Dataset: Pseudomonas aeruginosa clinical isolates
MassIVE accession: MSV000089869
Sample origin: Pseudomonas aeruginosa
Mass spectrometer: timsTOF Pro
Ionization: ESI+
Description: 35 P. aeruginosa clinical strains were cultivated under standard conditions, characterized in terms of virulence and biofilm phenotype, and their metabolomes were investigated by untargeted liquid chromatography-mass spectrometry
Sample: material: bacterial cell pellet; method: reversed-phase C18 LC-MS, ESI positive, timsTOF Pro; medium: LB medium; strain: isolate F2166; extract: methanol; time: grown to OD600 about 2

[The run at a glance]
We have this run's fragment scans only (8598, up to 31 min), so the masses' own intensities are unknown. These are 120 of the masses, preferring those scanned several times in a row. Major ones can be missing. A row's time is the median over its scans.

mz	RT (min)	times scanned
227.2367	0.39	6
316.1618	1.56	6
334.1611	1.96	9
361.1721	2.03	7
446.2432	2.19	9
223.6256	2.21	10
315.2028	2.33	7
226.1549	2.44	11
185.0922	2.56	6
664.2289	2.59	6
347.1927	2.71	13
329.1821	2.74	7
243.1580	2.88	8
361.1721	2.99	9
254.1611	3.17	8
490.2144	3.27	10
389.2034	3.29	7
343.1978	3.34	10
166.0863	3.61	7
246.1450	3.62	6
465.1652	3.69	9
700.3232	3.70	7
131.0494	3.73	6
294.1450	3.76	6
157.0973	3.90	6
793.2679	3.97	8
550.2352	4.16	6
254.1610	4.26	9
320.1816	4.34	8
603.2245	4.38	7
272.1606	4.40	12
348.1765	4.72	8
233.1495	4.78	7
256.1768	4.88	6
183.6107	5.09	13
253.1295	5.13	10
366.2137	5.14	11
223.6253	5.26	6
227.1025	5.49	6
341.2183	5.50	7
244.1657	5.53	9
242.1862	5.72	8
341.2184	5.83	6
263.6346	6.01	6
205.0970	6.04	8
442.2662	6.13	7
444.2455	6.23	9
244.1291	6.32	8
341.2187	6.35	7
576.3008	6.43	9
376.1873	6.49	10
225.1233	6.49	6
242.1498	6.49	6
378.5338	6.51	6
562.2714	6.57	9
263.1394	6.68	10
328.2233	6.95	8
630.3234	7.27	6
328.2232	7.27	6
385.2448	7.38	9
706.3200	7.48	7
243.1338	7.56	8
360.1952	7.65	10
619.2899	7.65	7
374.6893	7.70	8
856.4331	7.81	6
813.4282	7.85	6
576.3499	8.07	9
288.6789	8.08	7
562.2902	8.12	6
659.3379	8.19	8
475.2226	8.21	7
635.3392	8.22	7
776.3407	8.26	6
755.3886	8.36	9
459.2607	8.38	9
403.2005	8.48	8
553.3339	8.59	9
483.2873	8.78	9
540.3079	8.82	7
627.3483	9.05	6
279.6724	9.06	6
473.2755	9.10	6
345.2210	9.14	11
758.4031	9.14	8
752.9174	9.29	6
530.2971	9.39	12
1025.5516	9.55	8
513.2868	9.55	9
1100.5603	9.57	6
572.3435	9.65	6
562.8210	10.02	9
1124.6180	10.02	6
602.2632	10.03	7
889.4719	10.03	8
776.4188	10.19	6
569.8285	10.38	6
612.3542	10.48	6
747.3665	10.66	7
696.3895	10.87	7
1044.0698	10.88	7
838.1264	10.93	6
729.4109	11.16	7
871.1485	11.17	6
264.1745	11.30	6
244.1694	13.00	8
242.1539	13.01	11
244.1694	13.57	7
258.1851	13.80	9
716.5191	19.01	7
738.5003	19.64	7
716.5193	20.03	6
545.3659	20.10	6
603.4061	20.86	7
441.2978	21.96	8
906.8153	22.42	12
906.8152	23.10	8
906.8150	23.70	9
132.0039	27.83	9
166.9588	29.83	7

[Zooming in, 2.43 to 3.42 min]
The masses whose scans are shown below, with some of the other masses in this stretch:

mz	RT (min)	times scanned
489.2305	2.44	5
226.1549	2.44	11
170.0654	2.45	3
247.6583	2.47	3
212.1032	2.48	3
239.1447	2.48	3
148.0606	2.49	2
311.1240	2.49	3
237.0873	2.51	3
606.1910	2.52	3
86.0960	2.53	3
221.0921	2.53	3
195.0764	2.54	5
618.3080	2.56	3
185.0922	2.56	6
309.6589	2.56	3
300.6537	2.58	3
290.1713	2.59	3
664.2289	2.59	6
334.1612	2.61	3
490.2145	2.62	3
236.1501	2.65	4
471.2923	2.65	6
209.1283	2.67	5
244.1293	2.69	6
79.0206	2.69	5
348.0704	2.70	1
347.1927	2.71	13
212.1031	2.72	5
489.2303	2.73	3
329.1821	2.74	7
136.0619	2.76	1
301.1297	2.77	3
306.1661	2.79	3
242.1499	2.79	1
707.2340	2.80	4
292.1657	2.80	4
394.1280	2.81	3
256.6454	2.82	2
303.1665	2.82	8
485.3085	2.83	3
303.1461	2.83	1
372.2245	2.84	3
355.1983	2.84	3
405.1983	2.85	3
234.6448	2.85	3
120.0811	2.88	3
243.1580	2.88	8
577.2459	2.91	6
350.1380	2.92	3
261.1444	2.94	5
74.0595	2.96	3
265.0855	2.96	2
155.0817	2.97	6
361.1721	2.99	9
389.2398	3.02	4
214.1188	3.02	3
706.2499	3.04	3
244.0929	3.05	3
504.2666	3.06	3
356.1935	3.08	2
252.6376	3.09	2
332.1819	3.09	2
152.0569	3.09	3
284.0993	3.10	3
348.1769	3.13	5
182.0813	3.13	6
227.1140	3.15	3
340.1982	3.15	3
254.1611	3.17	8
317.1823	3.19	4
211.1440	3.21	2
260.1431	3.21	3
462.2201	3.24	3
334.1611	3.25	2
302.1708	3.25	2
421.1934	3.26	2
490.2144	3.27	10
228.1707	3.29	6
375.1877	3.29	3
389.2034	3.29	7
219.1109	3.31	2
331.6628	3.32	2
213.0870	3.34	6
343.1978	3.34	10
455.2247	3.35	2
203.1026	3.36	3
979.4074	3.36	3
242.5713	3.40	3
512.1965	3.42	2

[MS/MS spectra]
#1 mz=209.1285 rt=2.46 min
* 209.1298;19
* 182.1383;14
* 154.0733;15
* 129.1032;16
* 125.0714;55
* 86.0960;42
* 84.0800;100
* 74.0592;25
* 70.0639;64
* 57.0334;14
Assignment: Composition C11H17N2O2+; not identified further.
Annotated peaks:
  209.1298 = precursor
  154.0733 = C7H10N2O2+•
  129.1032 = C6H13N2O+ (C5H4O lost)
  125.0714 = C6H9N2O+ (C5H8O lost)
  86.0960 = C5H12N+
  84.0800 = C5H10N+
  74.0592 = C3H8NO+
  57.0334 = C3H5O+

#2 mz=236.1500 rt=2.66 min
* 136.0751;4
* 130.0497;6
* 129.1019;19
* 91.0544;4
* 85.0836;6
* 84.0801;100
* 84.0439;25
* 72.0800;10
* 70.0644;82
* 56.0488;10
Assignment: Best ion formula, uncertain: C11H18N5O+. Another ion of the same compound would help confirm this.
Annotated peaks:
  136.0751 = C8H10NO+
  129.1019 = C6H13N2O+
  91.0544 = C7H7+
  84.0801 = C5H10N+
  84.0439 = C4H6NO+
  72.0800 = C4H10N+
  70.0644 = C4H8N+
  56.0488 = C3H6N+

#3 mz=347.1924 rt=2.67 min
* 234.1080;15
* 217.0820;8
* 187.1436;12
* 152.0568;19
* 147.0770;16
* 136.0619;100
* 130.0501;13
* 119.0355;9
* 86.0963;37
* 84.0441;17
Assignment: C14H27N4O6+; most likely C14H26N4O6 as [M+H]+. No structure assigned.

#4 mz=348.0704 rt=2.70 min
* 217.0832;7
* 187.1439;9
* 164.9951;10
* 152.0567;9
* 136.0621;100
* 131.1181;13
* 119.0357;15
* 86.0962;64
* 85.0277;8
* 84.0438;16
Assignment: [M+H]+ of C10H14N5O7P; a weak lead is 3'-AMP, Nc1ncnc2c1ncn2C1OC(CO)C(OP(=O)(O)O)C1O or something close to it.
Annotated peaks:
  164.9951 = C4H6O5P+
  152.0567 = C5H6N5O+
  136.0621 = C5H6N5+
  119.0357 = C5H3N4+
  86.0962 = C5H12N+
  85.0277 = C4H5O2+
  84.0438 = C4H6NO+

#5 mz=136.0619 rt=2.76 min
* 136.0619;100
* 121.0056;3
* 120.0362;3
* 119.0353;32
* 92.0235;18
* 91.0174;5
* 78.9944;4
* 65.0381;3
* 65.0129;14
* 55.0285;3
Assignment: Composition C5H6N5+; not identified further. A better scan would help confirm this.
Annotated peaks:
  136.0619 = precursor
  119.0353 = C5H3N4+ (NH3 lost)
  92.0235 = C4H2N3+ (CH4N2 lost)
  91.0174 = C4HN3+•
  65.0129 = C3HN2+ (C2H5N3 lost)
  55.0285 = C2H3N2+ (C3H3N3 lost)

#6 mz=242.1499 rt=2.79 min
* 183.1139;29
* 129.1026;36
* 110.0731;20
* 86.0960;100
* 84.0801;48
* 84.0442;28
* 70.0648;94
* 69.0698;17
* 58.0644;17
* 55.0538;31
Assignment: Best ion formula, uncertain: C11H20N3O3+.
Annotated peaks:
  183.1139 = C9H15N2O2+ (C2H5NO lost)
  129.1026 = C6H13N2O+
  86.0960 = C5H12N+
  84.0801 = C5H10N+
  84.0442 = C4H6NO+
  70.0648 = C4H8N+
  69.0698 = C5H9+
  58.0644 = C3H8N+
  55.0538 = C4H7+

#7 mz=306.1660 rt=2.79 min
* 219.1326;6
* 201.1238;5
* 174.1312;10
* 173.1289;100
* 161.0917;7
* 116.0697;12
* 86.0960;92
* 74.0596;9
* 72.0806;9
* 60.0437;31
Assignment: C12H24N3O6+; most likely C12H23N3O6 as [M+H]+. No structure assigned.
Annotated peaks:
  201.1238 = C9H17N2O3+
  173.1289 = C8H17N2O2+
  161.0917 = C6H13N2O3+
  86.0960 = C5H12N+
  74.0596 = C3H8NO+
  72.0806 = C4H10N+
  60.0437 = C2H6NO+
Candidates for C12H23N3O6 [M+H]+, with the chance of each:
  Ser-Leu-Ser, CC(C)CC(NC(=O)C(N)CO)C(=O)NC(CO)C(=O)O 0.16
  Ser-Ile-Ser, CCC(C)C(NC(=O)C(N)CO)C(=O)NC(CO)C(=O)O 0.04
  other 0.80

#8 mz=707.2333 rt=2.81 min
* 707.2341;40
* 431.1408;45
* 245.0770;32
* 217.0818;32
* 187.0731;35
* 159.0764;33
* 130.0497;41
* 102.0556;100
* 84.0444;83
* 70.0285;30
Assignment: Small ions: 159.0764 C6H11N2O3+, 130.0497 C5H8NO3+, 102.0556 C4H8NO2+, 84.0444 C4H6NO+, 70.0285 C3H4NO+.

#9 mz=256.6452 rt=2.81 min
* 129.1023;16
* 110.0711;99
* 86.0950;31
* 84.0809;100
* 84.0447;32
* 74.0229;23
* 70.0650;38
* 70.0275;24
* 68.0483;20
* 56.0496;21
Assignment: Small ions: 56.0496 C3H6N+.

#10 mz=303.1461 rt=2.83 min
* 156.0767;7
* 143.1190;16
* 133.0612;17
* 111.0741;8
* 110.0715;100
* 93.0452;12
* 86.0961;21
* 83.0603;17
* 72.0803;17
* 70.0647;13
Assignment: [M+H]+ of C15H18N4O3; a weak lead is Histidinyl-Phenylalanine, NC(Cc1cnc[nH]1)C(=O)NC(Cc1ccccc1)C(=O)O or something close to it.
Annotated peaks:
  156.0767 = C6H10N3O2+
  143.1190 = C7H15N2O+
  133.0612 = C4H9N2O3+
  110.0715 = C5H8N3+
  93.0452 = C5H5N2+
  86.0961 = C5H12N+
  83.0603 = C4H7N2+
  72.0803 = C4H10N+
  70.0647 = C4H8N+
Candidates for C15H18N4O3 [M+H]+, with the chance of each:
  Histidinyl-Phenylalanine, NC(Cc1cnc[nH]1)C(=O)NC(Cc1ccccc1)C(=O)O 0.34
  Phe-his, NC(Cc1ccccc1)C(=O)NC(Cc1cnc[nH]1)C(=O)O 0.05
  other 0.61

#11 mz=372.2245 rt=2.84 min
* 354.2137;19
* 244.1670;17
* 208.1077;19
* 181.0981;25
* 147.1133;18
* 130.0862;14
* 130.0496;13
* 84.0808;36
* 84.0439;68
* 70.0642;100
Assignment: C16H30N5O5+; most likely C16H29N5O5 as [M+H]+. No structure assigned.
Annotated peaks:
  354.2137 = C16H28N5O4+ (H2O lost)
  208.1077 = C10H14N3O2+
  181.0981 = C9H13N2O2+
  147.1133 = C6H15N2O2+
  130.0862 = C6H12NO2+
  130.0496 = C5H8NO3+
  84.0808 = C5H10N+
  84.0439 = C4H6NO+
Candidates for C16H29N5O5 [M+H]+, with the chance of each:
  Gln-Pro-Lys, NCCCCC(NC(=O)C1CCCN1C(=O)C(N)CCC(N)=O)C(=O)O 0.34
  other 0.66

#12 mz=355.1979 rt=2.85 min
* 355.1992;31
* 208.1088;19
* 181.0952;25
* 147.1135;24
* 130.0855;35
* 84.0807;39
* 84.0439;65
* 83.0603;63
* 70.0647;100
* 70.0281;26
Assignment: Appears at about the same time as scan 11, and the two masses fit one molecule, C16H29N5O5, as [M+H]+ there and [M+H-NH3]+ here. Without that clue: Likely PyroGlu-Pro-Lys, NCCCCC(NC(=O)C1CCCN1C(=O)C1CCC(=O)N1)C(=O)O or a close isomer (C16H26N4O5, [M+H]+).
Annotated peaks:
  355.1992 = precursor
  208.1088 = C10H14N3O2+
  147.1135 = C6H15N2O2+
  130.0855 = C6H12NO2+
  84.0807 = C5H10N+
  84.0439 = C4H6NO+
  83.0603 = C4H7N2+
  70.0647 = C4H8N+
  70.0281 = C3H4NO+
Candidates for C16H26N4O5 [M+H]+, with the chance of each:
  PyroGlu-Pro-Lys, NCCCCC(NC(=O)C1CCCN1C(=O)C1CCC(=O)N1)C(=O)O 0.24
  NCCCCC(NC(=O)C1CCC(=O)N1)C(=O)N1CCCC1C(=O)O (in silico) 0.05
  other 0.71

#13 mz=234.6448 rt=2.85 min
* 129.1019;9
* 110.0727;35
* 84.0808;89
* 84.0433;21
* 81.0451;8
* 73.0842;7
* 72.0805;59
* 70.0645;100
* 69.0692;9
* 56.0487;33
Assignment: No confident match or formula.

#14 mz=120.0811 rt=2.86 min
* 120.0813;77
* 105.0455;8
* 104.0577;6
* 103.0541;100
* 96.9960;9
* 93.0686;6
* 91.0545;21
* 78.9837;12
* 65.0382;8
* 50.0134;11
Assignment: Composition C8H10N+; not identified further. A better scan would help confirm this.
Annotated peaks:
  120.0813 = precursor
  103.0541 = C8H7+ (NH3 lost)
  91.0545 = C7H7+ (CH3N lost)
  65.0382 = C5H5+ (C3H5N lost)

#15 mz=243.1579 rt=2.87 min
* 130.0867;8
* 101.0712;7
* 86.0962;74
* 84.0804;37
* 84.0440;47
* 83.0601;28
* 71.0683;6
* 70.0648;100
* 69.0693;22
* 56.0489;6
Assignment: Small ions: 86.0962 C5H12N+, 84.0804 C5H10N+, 83.0601 C4H7N2+, 70.0648 C4H8N+, 69.0693 C5H9+, 56.0489 C3H6N+.

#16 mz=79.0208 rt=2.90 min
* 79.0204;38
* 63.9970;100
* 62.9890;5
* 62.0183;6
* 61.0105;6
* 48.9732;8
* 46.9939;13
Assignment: [M+H]+ of C2H6OS, probably Dimethyl sulfoxide, C[S+](C)[O-].
Annotated peaks:
  79.0204 = precursor
  62.9890 = CH3OS+ (CH4 lost)
  61.0105 = C2H5S+ (H2O lost)
Candidates for C2H6OS [M+H]+, with the chance of each:
  Dimethyl sulfoxide, C[S+](C)[O-] 0.78
  other 0.22

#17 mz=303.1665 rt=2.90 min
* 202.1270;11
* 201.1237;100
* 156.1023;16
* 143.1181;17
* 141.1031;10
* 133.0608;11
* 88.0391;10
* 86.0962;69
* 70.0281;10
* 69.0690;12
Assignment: C12H23N4O5+; most likely C12H22N4O5 as [M+H]+. No structure assigned.
Annotated peaks:
  201.1237 = C9H17N2O3+
  156.1023 = C8H14NO2+
  143.1181 = C7H15N2O+
  141.1031 = C7H13N2O+
  133.0608 = C4H9N2O3+
  88.0391 = C3H6NO2+
  86.0962 = C5H12N+
  70.0281 = C3H4NO+
  69.0690 = C5H9+

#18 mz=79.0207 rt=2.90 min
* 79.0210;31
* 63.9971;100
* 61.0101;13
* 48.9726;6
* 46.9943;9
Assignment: [M+H]+ of C2H6OS, probably Dimethyl sulfoxide, C[S+](C)[O-].
Annotated peaks:
  79.0210 = precursor
  61.0101 = C2H5S+ (H2O lost)
  46.9943 = CH3S+ (CH4O lost)
Candidates for C2H6OS [M+H]+, with the chance of each:
  Dimethyl sulfoxide, C[S+](C)[O-] 0.78
  other 0.22

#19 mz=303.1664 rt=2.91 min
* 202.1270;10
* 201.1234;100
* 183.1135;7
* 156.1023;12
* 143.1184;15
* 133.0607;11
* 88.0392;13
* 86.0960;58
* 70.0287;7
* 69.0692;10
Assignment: C12H23N4O5+; most likely C12H22N4O5 as [M+H]+. No structure assigned.
Annotated peaks:
  201.1234 = C9H17N2O3+
  183.1135 = C9H15N2O2+
  156.1023 = C8H14NO2+
  143.1184 = C7H15N2O+
  133.0607 = C4H9N2O3+
  88.0392 = C3H6NO2+
  86.0960 = C5H12N+
  70.0287 = C3H4NO+
  69.0692 = C5H9+

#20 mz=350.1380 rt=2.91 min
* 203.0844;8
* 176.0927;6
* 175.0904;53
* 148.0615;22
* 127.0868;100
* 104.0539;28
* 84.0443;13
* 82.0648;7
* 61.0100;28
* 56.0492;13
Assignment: C13H24N3O6S+; most likely C13H23N3O6S as [M+H]+. No structure assigned. Class: Polypeptides.
Annotated peaks:
  203.0844 = C8H15N2O2S+
  175.0904 = C7H15N2OS+
  148.0615 = C5H10NO4+
  127.0868 = C6H11N2O+
  104.0539 = C4H10NS+
  84.0443 = C4H6NO+
  82.0648 = C5H8N+
  61.0100 = C2H5S+
  56.0492 = C3H6N+
Candidates for C13H23N3O6S [M+H]+, with the chance of each:
  Ala-Met-Glu, CSCCC(NC(=O)C(C)N)C(=O)NC(CCC(=O)O)C(=O)O 0.44
  other 0.56

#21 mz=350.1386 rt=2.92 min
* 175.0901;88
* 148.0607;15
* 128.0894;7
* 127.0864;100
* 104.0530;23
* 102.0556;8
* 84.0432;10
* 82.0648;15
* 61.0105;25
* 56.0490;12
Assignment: C13H24N3O6S+; most likely C13H23N3O6S as [M+H]+. No structure assigned. Class: Polypeptides.
Annotated peaks:
  175.0901 = C7H15N2OS+
  148.0607 = C5H10NO4+
  127.0864 = C6H11N2O+
  104.0530 = C4H10NS+
  102.0556 = C4H8NO2+
  82.0648 = C5H8N+
  61.0105 = C2H5S+
  56.0490 = C3H6N+
Candidates for C13H23N3O6S [M+H]+, with the chance of each:
  Ala-Met-Glu, CSCCC(NC(=O)C(C)N)C(=O)NC(CCC(=O)O)C(=O)O 0.44
  other 0.56

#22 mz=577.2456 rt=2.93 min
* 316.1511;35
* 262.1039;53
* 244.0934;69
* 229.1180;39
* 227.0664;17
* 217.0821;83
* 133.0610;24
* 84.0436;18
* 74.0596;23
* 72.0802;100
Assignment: C22H37N6O12+; most likely C22H36N6O12 as [M+H]+. No structure assigned.
Annotated peaks:
  316.1511 = C13H22N3O6+
  262.1039 = C9H16N3O6+
  244.0934 = C9H14N3O5+
  229.1180 = C10H17N2O4+
  227.0664 = C9H11N2O5+
  217.0821 = C8H13N2O5+
  133.0610 = C4H9N2O3+
  84.0436 = C4H6NO+
  74.0596 = C3H8NO+
  72.0802 = C4H10N+
Candidates for C22H36N6O12 [M+H]+, with the chance of each:
  CC(C)C(NC(=O)C(CC(=O)O)NC(=O)C(N)C(C)O)C(=O)NC(CCC(=O)O)C(=O)NC(CC(N)=O)C(=O)O (in silico) 0.10
  other 0.90

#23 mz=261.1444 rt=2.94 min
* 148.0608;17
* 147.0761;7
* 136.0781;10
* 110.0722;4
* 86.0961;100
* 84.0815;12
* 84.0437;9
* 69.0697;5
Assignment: [M+H]+ of C11H20N2O5. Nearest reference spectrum Leu-Glu, CC(C)CC(N)C(=O)NC(CCC(=O)O)C(=O)O; the fit is partial, so an isomer is as likely.
Annotated peaks:
  148.0608 = C5H10NO4+
  147.0761 = C5H11N2O3+
  86.0961 = C5H12N+
  84.0815 = C5H10N+
  84.0437 = C4H6NO+
  69.0697 = C5H9+

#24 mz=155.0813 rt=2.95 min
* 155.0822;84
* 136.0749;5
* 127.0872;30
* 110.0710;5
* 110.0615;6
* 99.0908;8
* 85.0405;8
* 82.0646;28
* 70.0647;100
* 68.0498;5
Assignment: Composition C7H11N2O2+; not identified further. Class: Carboxylic acids and derivatives. Possibly formed in the source.
Annotated peaks:
  155.0822 = precursor
  127.0872 = C6H11N2O+ (CO lost)
  85.0405 = C3H5N2O+ (C4H6O lost)
  82.0646 = C5H8N+ (C2H3NO2 lost)
  70.0647 = C4H8N+ (C3H3NO2 lost)
  68.0498 = C4H6N+ (C3H5NO2 lost)

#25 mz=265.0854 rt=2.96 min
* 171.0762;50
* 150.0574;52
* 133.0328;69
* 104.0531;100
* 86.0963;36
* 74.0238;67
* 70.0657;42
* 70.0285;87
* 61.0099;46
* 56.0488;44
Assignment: [M+H]+ of C9H16N2O5S; best candidate, uncertain: CSCCC(NC(=O)CC(N)C(=O)O)C(=O)O.
Annotated peaks:
  171.0762 = C7H11N2O3+ (C2H6O2S lost)
  133.0328 = C5H9O2S+
  104.0531 = C4H10NS+
  86.0963 = C5H12N+
  74.0238 = C2H4NO2+
  70.0657 = C4H8N+
  70.0285 = C3H4NO+
  61.0099 = C2H5S+
  56.0488 = C3H6N+
Candidates for C9H16N2O5S [M+H]+, with the chance of each:
  CSCCC(NC(=O)CC(N)C(=O)O)C(=O)O 0.64
  Asp-Met, CSCCC(NC(=O)C(N)CC(=O)O)C(=O)O 0.04
  other 0.32

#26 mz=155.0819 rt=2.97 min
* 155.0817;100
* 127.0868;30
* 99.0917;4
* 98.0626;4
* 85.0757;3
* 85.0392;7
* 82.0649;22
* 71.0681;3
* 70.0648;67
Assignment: Composition C7H11N2O2+; not identified further. Class: Carboxylic acids and derivatives. Possibly formed in the source.
Annotated peaks:
  155.0817 = precursor
  127.0868 = C6H11N2O+ (CO lost)
  99.0917 = C5H11N2+ (C2O2 lost)
  85.0757 = C4H9N2+ (C3H2O2 lost)
  85.0392 = C3H5N2O+ (C4H6O lost)
  82.0649 = C5H8N+ (C2H3NO2 lost)
  70.0648 = C4H8N+ (C3H3NO2 lost)

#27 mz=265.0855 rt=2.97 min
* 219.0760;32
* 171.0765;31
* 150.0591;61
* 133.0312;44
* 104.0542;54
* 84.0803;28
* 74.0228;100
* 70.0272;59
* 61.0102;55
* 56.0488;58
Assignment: C9H17N2O5S+; most likely C9H16N2O5S as [M+H]+. No structure assigned.
Annotated peaks:
  171.0765 = C7H11N2O3+ (C2H6O2S lost)
  150.0591 = C5H12NO2S+
  133.0312 = C5H9O2S+
  84.0803 = C5H10N+
  74.0228 = C2H4NO2+
  61.0102 = C2H5S+
  56.0488 = C3H6N+
Candidates for C9H16N2O5S [M+H]+, with the chance of each:
  Methionyl-Aspartate, CSCCC(N)C(=O)NC(CC(=O)O)C(=O)O 0.20
  Asp-Met, CSCCC(NC(=O)C(N)CC(=O)O)C(=O)O 0.08
  CSCCC(NC(=O)CC(N)C(=O)O)C(=O)O 0.03
  other 0.69

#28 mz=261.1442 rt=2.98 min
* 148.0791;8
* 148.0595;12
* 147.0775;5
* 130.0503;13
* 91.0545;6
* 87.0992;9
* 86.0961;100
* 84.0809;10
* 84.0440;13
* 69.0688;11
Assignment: [M+H]+ of C11H20N2O5; a weak lead is Leu-Glu, CC(C)CC(N)C(=O)NC(CCC(=O)O)C(=O)O or something close to it. A better scan would help confirm this.
Annotated peaks:
  147.0775 = C5H11N2O3+
  130.0503 = C5H8NO3+
  91.0545 = C7H7+
  86.0961 = C5H12N+
  84.0809 = C5H10N+
  84.0440 = C4H6NO+
Candidates for C11H20N2O5 [M+H]+, with the chance of each:
  Leu-Glu, CC(C)CC(N)C(=O)NC(CCC(=O)O)C(=O)O 0.08
  gamma-Glutamylleucine, CC(C)CC(NC(=O)CCC(N)C(=O)O)C(=O)O 0.03
  other 0.89

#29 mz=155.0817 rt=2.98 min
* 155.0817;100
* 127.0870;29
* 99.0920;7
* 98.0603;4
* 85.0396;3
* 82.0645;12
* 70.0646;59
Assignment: Composition C7H11N2O2+; not identified further. Possibly formed in the source.
Annotated peaks:
  155.0817 = precursor
  127.0870 = C6H11N2O+ (CO lost)
  99.0920 = C5H11N2+ (C2O2 lost)
  98.0603 = C5H8NO+ (C2H3NO lost)
  85.0396 = C3H5N2O+ (C4H6O lost)
  82.0645 = C5H8N+ (C2H3NO2 lost)
  70.0646 = C4H8N+ (C3H3NO2 lost)

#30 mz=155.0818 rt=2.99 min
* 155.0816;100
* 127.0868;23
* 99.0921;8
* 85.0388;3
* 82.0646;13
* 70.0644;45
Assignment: Composition C7H11N2O2+; not identified further. Class: Carboxylic acids and derivatives. Possibly formed in the source.
Annotated peaks:
  155.0816 = precursor
  127.0868 = C6H11N2O+ (CO lost)
  99.0921 = C5H11N2+ (C2O2 lost)
  85.0388 = C3H5N2O+ (C4H6O lost)
  82.0646 = C5H8N+ (C2H3NO2 lost)
  70.0644 = C4H8N+ (C3H3NO2 lost)

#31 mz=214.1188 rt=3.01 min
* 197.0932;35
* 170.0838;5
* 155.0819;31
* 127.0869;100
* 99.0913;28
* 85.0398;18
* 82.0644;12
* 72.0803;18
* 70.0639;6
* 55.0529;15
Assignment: C9H16N3O3+; most likely C9H15N3O3 as [M+H]+. No structure assigned.
Annotated peaks:
  197.0932 = C9H13N2O3+ (NH3 lost)
  155.0819 = C7H11N2O2+ (C2H5NO lost)
  127.0869 = C6H11N2O+ (C3H5NO2 lost)
  99.0913 = C5H11N2+
  85.0398 = C3H5N2O+
  82.0644 = C5H8N+
  72.0803 = C4H10N+
Candidates for C9H15N3O3 [M+H]+, with the chance of each:
  2-[(2S,5S)-3,6-dioxo-5-propan-2-ylpiperazin-2-yl]acetamide, CC(C)C1NC(=O)C(CC(N)=O)NC1=O (in silico) 0.19
  other 0.81

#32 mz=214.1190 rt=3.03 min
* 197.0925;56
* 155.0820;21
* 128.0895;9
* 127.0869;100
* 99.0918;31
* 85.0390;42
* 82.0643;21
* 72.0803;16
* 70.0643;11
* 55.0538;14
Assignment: C9H16N3O3+; most likely C9H15N3O3 as [M+H]+. No structure assigned.
Annotated peaks:
  197.0925 = C9H13N2O3+ (NH3 lost)
  155.0820 = C7H11N2O2+ (C2H5NO lost)
  127.0869 = C6H11N2O+ (C3H5NO2 lost)
  99.0918 = C5H11N2+
  85.0390 = C3H5N2O+
  82.0643 = C5H8N+
  72.0803 = C4H10N+
  70.0643 = C4H8N+
  55.0538 = C4H7+
Candidates for C9H15N3O3 [M+H]+, with the chance of each:
  2-[(2S,5S)-3,6-dioxo-5-propan-2-ylpiperazin-2-yl]acetamide, CC(C)C1NC(=O)C(CC(N)=O)NC1=O (in silico) 0.19
  other 0.81

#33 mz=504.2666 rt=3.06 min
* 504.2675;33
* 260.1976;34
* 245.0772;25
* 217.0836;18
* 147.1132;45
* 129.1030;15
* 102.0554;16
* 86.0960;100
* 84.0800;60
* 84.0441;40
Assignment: C21H38N5O9+; most likely C21H37N5O9 as [M+H]+. No structure assigned.
Annotated peaks:
  504.2675 = precursor
  260.1976 = C12H26N3O3+
  245.0772 = C9H13N2O6+
  147.1132 = C6H15N2O2+
  129.1030 = C6H13N2O+
  102.0554 = C4H8NO2+
  86.0960 = C5H12N+
  84.0800 = C5H10N+
  84.0441 = C4H6NO+
Candidates for C21H37N5O9 [M+H]+, with the chance of each:
  CCC(C)C(NC(=O)C(CC(=O)O)NC(=O)C(N)CCC(=O)O)C(=O)NC(CCCCN)C(=O)O (in silico) 0.15
  other 0.85

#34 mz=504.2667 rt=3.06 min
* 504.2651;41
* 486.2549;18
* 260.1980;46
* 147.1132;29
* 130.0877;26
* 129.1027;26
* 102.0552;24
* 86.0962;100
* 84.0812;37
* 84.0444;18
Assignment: C21H38N5O9+; most likely C21H37N5O9 as [M+H]+. No structure assigned.
Annotated peaks:
  504.2651 = precursor
  486.2549 = C21H36N5O8+ (H2O lost)
  260.1980 = C12H26N3O3+
  147.1132 = C6H15N2O2+
  129.1027 = C6H13N2O+
  102.0552 = C4H8NO2+
  86.0962 = C5H12N+
  84.0812 = C5H10N+
  84.0444 = C4H6NO+
Candidates for C21H37N5O9 [M+H]+, with the chance of each:
  CCC(C)C(NC(=O)C(CC(=O)O)NC(=O)C(N)CCC(=O)O)C(=O)NC(CCCCN)C(=O)O (in silico) 0.15
  other 0.85

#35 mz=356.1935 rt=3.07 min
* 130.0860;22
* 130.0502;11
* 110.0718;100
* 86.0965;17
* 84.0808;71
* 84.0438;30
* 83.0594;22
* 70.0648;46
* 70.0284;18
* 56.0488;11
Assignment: C15H26N5O5+; most likely C15H25N5O5 as [M+H]+. No structure assigned.
Annotated peaks:
  130.0860 = C6H12NO2+
  130.0502 = C5H8NO3+
  110.0718 = C5H8N3+
  86.0965 = C5H12N+
  84.0808 = C5H10N+
  84.0438 = C4H6NO+
  70.0648 = C4H8N+
  70.0284 = C3H4NO+
  56.0488 = C3H6N+

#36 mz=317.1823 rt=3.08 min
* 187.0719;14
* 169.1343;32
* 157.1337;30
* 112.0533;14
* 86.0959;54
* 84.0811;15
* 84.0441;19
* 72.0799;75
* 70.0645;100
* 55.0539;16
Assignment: C13H25N4O5+; most likely C13H24N4O5 as [M+H]+. No structure assigned.
Annotated peaks:
  187.0719 = C7H11N2O4+
  169.1343 = C9H17N2O+
  157.1337 = C8H17N2O+
  86.0959 = C5H12N+
  84.0811 = C5H10N+
  84.0441 = C4H6NO+
  72.0799 = C4H10N+
  70.0645 = C4H8N+
  55.0539 = C4H7+

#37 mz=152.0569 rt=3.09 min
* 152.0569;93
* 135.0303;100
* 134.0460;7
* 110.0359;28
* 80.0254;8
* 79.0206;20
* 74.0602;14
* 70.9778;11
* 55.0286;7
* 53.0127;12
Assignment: Composition C5H6N5O+; not identified further.
Annotated peaks:
  152.0569 = precursor
  135.0303 = C5H3N4O+ (NH3 lost)
  134.0460 = C5H4N5+ (H2O lost)
  110.0359 = C4H4N3O+ (CH2N2 lost)
  55.0286 = C2H3N2+ (C3H3N3O lost)
  53.0127 = C2HN2+ (C3H5N3O lost)

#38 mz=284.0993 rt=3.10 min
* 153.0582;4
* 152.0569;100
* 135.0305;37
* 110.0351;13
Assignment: C10H14N5O5+; most likely C10H13N5O5 as [M+H]+. No structure assigned. Class: Purine nucleosides.
Annotated peaks:
  152.0569 = C5H6N5O+
  135.0305 = C5H3N4O+
  110.0351 = C4H4N3O+
Candidates for C10H13N5O5 [M+H]+, with the chance of each:
  Guanosine, Nc1nc2c(ncn2C2OC(CO)C(O)C2O)c(=O)[nH]1 0.36
  other 0.64

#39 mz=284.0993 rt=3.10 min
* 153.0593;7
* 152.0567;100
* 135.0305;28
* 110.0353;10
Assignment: C10H14N5O5+; most likely C10H13N5O5 as [M+H]+. No structure assigned.
Annotated peaks:
  152.0567 = C5H6N5O+
  135.0305 = C5H3N4O+
  110.0353 = C4H4N3O+
Candidates for C10H13N5O5 [M+H]+, with the chance of each:
  Guanosine, Nc1nc2c(ncn2C2OC(CO)C(O)C2O)c(=O)[nH]1 0.36
  other 0.64

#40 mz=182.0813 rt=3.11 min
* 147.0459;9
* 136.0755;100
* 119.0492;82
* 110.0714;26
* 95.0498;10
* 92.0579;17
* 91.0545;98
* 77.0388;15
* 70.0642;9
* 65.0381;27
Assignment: Formula C9H11NO3, ion [M+H]+. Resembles Tyrosine (NC(Cc1ccc(O)cc1)C(=O)O) but not peak for peak; possibly an isomer. The spectrum does not separate it from 3-Hydroxyphenylalanine (NC(Cc1cccc(O)c1)C(=O)O).
Annotated peaks:
  136.0755 = C8H10NO+ (CH2O2 lost)
  119.0492 = C8H7O+ (CH5NO2 lost)
  95.0498 = C6H7O+ (C3H5NO2 lost)
  91.0545 = C7H7+ (C2H5NO3 lost)
  77.0388 = C6H5+

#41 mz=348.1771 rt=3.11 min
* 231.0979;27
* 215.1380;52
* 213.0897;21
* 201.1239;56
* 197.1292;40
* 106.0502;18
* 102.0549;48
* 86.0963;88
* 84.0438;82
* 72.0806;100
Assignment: C14H26N3O7+; most likely C14H25N3O7 as [M+H]+. No structure assigned.
Annotated peaks:
  231.0979 = C9H15N2O5+
  213.0897 = C12H11N3O+•
  201.1239 = C9H17N2O3+
  197.1292 = C10H17N2O2+
  106.0502 = C3H8NO3+
  102.0549 = C4H8NO2+
  86.0963 = C5H12N+
  84.0438 = C4H6NO+
  72.0806 = C4H10N+

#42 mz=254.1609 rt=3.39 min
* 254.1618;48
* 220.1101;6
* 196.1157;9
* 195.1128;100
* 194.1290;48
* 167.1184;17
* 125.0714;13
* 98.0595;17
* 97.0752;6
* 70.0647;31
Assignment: [M+H]+ of C11H19N5O2; a weak lead is Verpacamide A, NC(N)=NCCCC1NC(=O)C2CCCN2C1=O or something close to it. Class: Carboxylic acids and derivatives.
Annotated peaks:
  254.1618 = precursor
  195.1128 = C10H15N2O2+ (CH5N3 lost)
  194.1290 = C10H16N3O+ (CH4N2O lost)
  167.1184 = C9H15N2O+ (C2H5N3O lost)
  125.0714 = C6H9N2O+
  98.0595 = C5H8NO+
  97.0752 = C5H9N2+
  70.0647 = C4H8N+

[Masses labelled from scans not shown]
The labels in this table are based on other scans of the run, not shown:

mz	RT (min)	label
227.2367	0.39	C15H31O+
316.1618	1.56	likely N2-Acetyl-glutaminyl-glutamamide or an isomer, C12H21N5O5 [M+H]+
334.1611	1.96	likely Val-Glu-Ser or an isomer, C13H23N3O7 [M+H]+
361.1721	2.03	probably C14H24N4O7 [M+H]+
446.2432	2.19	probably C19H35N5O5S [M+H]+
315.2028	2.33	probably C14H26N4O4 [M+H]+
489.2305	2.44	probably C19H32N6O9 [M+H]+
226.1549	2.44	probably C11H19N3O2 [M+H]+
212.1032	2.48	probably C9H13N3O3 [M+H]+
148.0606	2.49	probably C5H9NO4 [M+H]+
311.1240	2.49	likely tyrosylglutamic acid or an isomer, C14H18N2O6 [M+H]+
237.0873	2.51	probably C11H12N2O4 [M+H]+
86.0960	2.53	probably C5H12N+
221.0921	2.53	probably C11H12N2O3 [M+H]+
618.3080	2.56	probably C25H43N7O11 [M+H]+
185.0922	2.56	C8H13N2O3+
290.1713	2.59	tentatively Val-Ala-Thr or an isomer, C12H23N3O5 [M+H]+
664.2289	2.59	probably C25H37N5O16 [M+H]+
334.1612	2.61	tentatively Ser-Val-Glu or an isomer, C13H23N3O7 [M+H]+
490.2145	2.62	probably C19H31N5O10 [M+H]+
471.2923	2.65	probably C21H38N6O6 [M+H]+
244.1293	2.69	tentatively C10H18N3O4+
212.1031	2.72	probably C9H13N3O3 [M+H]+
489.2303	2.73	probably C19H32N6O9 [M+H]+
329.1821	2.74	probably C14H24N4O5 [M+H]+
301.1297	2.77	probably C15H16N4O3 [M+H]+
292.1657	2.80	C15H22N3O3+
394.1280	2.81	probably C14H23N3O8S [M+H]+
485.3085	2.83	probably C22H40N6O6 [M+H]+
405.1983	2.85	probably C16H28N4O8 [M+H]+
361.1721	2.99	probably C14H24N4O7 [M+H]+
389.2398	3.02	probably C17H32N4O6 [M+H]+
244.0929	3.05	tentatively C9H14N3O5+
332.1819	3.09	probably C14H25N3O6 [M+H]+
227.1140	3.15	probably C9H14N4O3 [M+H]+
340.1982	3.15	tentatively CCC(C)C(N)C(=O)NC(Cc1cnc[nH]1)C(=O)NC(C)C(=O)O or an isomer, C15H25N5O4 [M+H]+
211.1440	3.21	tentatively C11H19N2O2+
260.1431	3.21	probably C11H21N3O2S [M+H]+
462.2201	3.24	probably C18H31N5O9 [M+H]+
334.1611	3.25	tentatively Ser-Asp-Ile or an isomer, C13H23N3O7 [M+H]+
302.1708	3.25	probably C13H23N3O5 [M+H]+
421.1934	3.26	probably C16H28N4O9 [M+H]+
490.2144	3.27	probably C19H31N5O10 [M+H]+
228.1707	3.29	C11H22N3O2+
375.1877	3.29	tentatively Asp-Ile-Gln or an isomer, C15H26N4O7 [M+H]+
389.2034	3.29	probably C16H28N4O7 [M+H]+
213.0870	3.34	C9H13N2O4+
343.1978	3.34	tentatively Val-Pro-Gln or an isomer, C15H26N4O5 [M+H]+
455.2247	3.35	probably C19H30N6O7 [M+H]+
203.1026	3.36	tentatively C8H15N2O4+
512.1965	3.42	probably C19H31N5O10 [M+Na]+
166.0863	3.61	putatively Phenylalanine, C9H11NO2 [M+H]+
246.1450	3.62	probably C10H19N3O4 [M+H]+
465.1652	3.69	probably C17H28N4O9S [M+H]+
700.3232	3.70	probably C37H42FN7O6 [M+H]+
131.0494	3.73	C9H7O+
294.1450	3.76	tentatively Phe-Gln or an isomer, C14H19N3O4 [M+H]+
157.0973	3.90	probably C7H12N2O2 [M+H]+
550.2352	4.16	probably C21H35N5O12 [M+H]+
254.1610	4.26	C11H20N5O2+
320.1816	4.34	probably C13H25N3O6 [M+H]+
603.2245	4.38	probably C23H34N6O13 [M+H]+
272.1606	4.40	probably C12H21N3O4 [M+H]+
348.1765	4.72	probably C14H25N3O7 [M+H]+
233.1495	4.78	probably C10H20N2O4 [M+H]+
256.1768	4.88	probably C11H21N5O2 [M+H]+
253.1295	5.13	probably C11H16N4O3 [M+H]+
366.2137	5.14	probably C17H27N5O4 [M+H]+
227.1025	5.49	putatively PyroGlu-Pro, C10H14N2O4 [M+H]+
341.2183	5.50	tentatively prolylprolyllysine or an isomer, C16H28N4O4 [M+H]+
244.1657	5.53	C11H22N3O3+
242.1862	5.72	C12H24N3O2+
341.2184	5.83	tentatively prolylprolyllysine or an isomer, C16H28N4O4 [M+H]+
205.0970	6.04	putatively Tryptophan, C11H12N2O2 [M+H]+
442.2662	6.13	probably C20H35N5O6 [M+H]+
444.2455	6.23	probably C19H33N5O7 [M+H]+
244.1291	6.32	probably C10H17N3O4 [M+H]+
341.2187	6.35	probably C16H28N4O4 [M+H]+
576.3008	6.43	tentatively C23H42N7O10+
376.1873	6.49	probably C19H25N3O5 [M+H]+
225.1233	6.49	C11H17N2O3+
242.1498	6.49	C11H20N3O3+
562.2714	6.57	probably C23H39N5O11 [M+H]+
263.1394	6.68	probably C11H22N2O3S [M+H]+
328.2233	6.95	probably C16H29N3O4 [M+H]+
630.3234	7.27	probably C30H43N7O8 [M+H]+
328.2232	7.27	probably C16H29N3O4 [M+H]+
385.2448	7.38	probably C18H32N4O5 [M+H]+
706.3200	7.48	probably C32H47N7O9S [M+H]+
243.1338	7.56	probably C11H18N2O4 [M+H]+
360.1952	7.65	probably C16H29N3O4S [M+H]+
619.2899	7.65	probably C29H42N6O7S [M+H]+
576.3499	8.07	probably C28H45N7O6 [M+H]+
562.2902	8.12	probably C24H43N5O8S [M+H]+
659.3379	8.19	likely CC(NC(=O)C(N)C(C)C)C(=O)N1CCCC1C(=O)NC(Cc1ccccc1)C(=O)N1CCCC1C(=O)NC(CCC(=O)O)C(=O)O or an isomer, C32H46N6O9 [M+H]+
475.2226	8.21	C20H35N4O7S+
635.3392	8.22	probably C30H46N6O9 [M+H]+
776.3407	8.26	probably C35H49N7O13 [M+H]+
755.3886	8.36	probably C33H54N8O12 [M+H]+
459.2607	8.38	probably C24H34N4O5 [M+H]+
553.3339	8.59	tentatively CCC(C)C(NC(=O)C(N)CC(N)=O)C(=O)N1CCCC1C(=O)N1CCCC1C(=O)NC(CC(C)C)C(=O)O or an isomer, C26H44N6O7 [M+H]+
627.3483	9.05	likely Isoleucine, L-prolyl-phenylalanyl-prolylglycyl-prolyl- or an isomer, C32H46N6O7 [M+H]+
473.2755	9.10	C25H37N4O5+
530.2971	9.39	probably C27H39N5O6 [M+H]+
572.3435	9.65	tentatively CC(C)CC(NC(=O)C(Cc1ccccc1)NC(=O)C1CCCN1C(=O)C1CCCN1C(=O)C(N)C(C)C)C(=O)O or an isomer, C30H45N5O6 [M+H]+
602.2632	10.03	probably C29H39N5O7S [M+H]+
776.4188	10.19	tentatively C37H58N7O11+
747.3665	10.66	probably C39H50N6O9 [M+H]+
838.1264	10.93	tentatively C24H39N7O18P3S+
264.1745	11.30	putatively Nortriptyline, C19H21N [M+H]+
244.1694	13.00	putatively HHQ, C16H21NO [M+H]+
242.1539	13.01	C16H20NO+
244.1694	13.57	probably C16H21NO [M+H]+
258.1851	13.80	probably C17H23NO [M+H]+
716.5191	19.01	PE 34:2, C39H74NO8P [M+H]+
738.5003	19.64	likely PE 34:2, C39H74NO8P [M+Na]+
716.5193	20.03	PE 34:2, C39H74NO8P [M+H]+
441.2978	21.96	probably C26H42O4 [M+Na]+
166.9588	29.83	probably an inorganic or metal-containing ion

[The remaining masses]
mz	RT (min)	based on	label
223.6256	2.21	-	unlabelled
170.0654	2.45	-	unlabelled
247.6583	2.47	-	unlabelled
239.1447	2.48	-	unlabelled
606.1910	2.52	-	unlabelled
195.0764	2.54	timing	probably [M+H-NH3]+ of the molecule that gives 212.1032 (C9H13N3O3)
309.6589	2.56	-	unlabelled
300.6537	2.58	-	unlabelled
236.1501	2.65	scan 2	tentatively C11H18N5O+
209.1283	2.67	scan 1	C11H17N2O2+
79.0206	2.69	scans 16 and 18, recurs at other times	likely Dimethyl sulfoxide, C2H6OS [M+H]+, usually a lab contaminant (perhaps background, or a peak's tail)
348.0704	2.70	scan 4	tentatively 3'-AMP or an isomer, C10H14N5O7P [M+H]+
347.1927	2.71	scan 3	probably C14H26N4O6 [M+H]+
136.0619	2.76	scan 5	probably C5H6N5+
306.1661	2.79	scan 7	probably C12H23N3O6 [M+H]+
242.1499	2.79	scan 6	tentatively C11H20N3O3+
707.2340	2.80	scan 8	unlabelled
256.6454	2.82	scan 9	unlabelled
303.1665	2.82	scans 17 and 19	probably C12H22N4O5 [M+H]+
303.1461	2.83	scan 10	tentatively Histidinyl-Phenylalanine or an isomer, C15H18N4O3 [M+H]+
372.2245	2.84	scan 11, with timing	probably [M+NH4]+ of the molecule that gives 355.1983 (likely PyroGlu-Pro-Lys or an isomer)
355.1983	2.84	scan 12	likely PyroGlu-Pro-Lys or an isomer, C16H26N4O5 [M+H]+
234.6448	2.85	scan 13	unlabelled
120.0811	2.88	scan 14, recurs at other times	probably C8H10N+ (perhaps background, or a peak's tail)
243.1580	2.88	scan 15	unlabelled
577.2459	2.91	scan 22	probably C22H36N6O12 [M+H]+
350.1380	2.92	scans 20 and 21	probably C13H23N3O6S [M+H]+
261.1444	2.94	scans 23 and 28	tentatively Leu-Glu or an isomer, C11H20N2O5 [M+H]+
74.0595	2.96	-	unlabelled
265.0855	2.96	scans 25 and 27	tentatively CSCCC(NC(=O)CC(N)C(=O)O)C(=O)O, C9H16N2O5S [M+H]+
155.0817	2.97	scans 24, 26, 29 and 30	C7H11N2O2+
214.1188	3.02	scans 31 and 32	probably C9H15N3O3 [M+H]+
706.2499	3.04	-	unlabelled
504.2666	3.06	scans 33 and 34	probably C21H37N5O9 [M+H]+
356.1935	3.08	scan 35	probably C15H25N5O5 [M+H]+
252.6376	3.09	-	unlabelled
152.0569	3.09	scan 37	C5H6N5O+
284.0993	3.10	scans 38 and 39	probably C10H13N5O5 [M+H]+
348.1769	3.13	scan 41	probably C14H25N3O7 [M+H]+
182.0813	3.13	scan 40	tentatively Tyrosine or an isomer, C9H11NO3 [M+H]+
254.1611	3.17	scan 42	tentatively Verpacamide A or an isomer, C11H19N5O2 [M+H]+
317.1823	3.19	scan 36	probably C13H24N4O5 [M+H]+
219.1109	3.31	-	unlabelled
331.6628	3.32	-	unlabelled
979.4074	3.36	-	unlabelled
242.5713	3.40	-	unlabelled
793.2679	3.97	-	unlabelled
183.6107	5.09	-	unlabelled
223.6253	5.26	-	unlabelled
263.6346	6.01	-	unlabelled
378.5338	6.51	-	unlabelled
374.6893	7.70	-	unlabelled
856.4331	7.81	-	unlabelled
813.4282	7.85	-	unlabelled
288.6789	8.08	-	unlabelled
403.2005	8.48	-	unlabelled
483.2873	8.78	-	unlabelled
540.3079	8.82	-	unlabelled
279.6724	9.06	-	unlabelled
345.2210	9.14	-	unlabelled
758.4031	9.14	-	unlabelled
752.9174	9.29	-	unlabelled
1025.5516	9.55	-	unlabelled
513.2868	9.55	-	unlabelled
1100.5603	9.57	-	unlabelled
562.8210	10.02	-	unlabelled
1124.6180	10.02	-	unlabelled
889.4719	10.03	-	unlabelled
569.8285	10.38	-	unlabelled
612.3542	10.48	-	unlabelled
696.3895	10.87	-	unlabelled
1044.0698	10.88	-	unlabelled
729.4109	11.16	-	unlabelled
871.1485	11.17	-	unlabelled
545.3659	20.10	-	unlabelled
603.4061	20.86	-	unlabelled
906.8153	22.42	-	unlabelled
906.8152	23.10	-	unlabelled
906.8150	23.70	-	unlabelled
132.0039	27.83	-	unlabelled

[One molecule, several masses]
- At 2.48 min, 2 masses probably come from one molecule, C9H13N3O3: 212.1032 [M+H]+ and 195.0764 [M+H-NH3]+.
- At 2.84 min, 2 masses probably come from one molecule, likely PyroGlu-Pro-Lys or an isomer (C16H26N4O5): 355.1983 [M+H]+ and 372.2245 [M+NH4]+.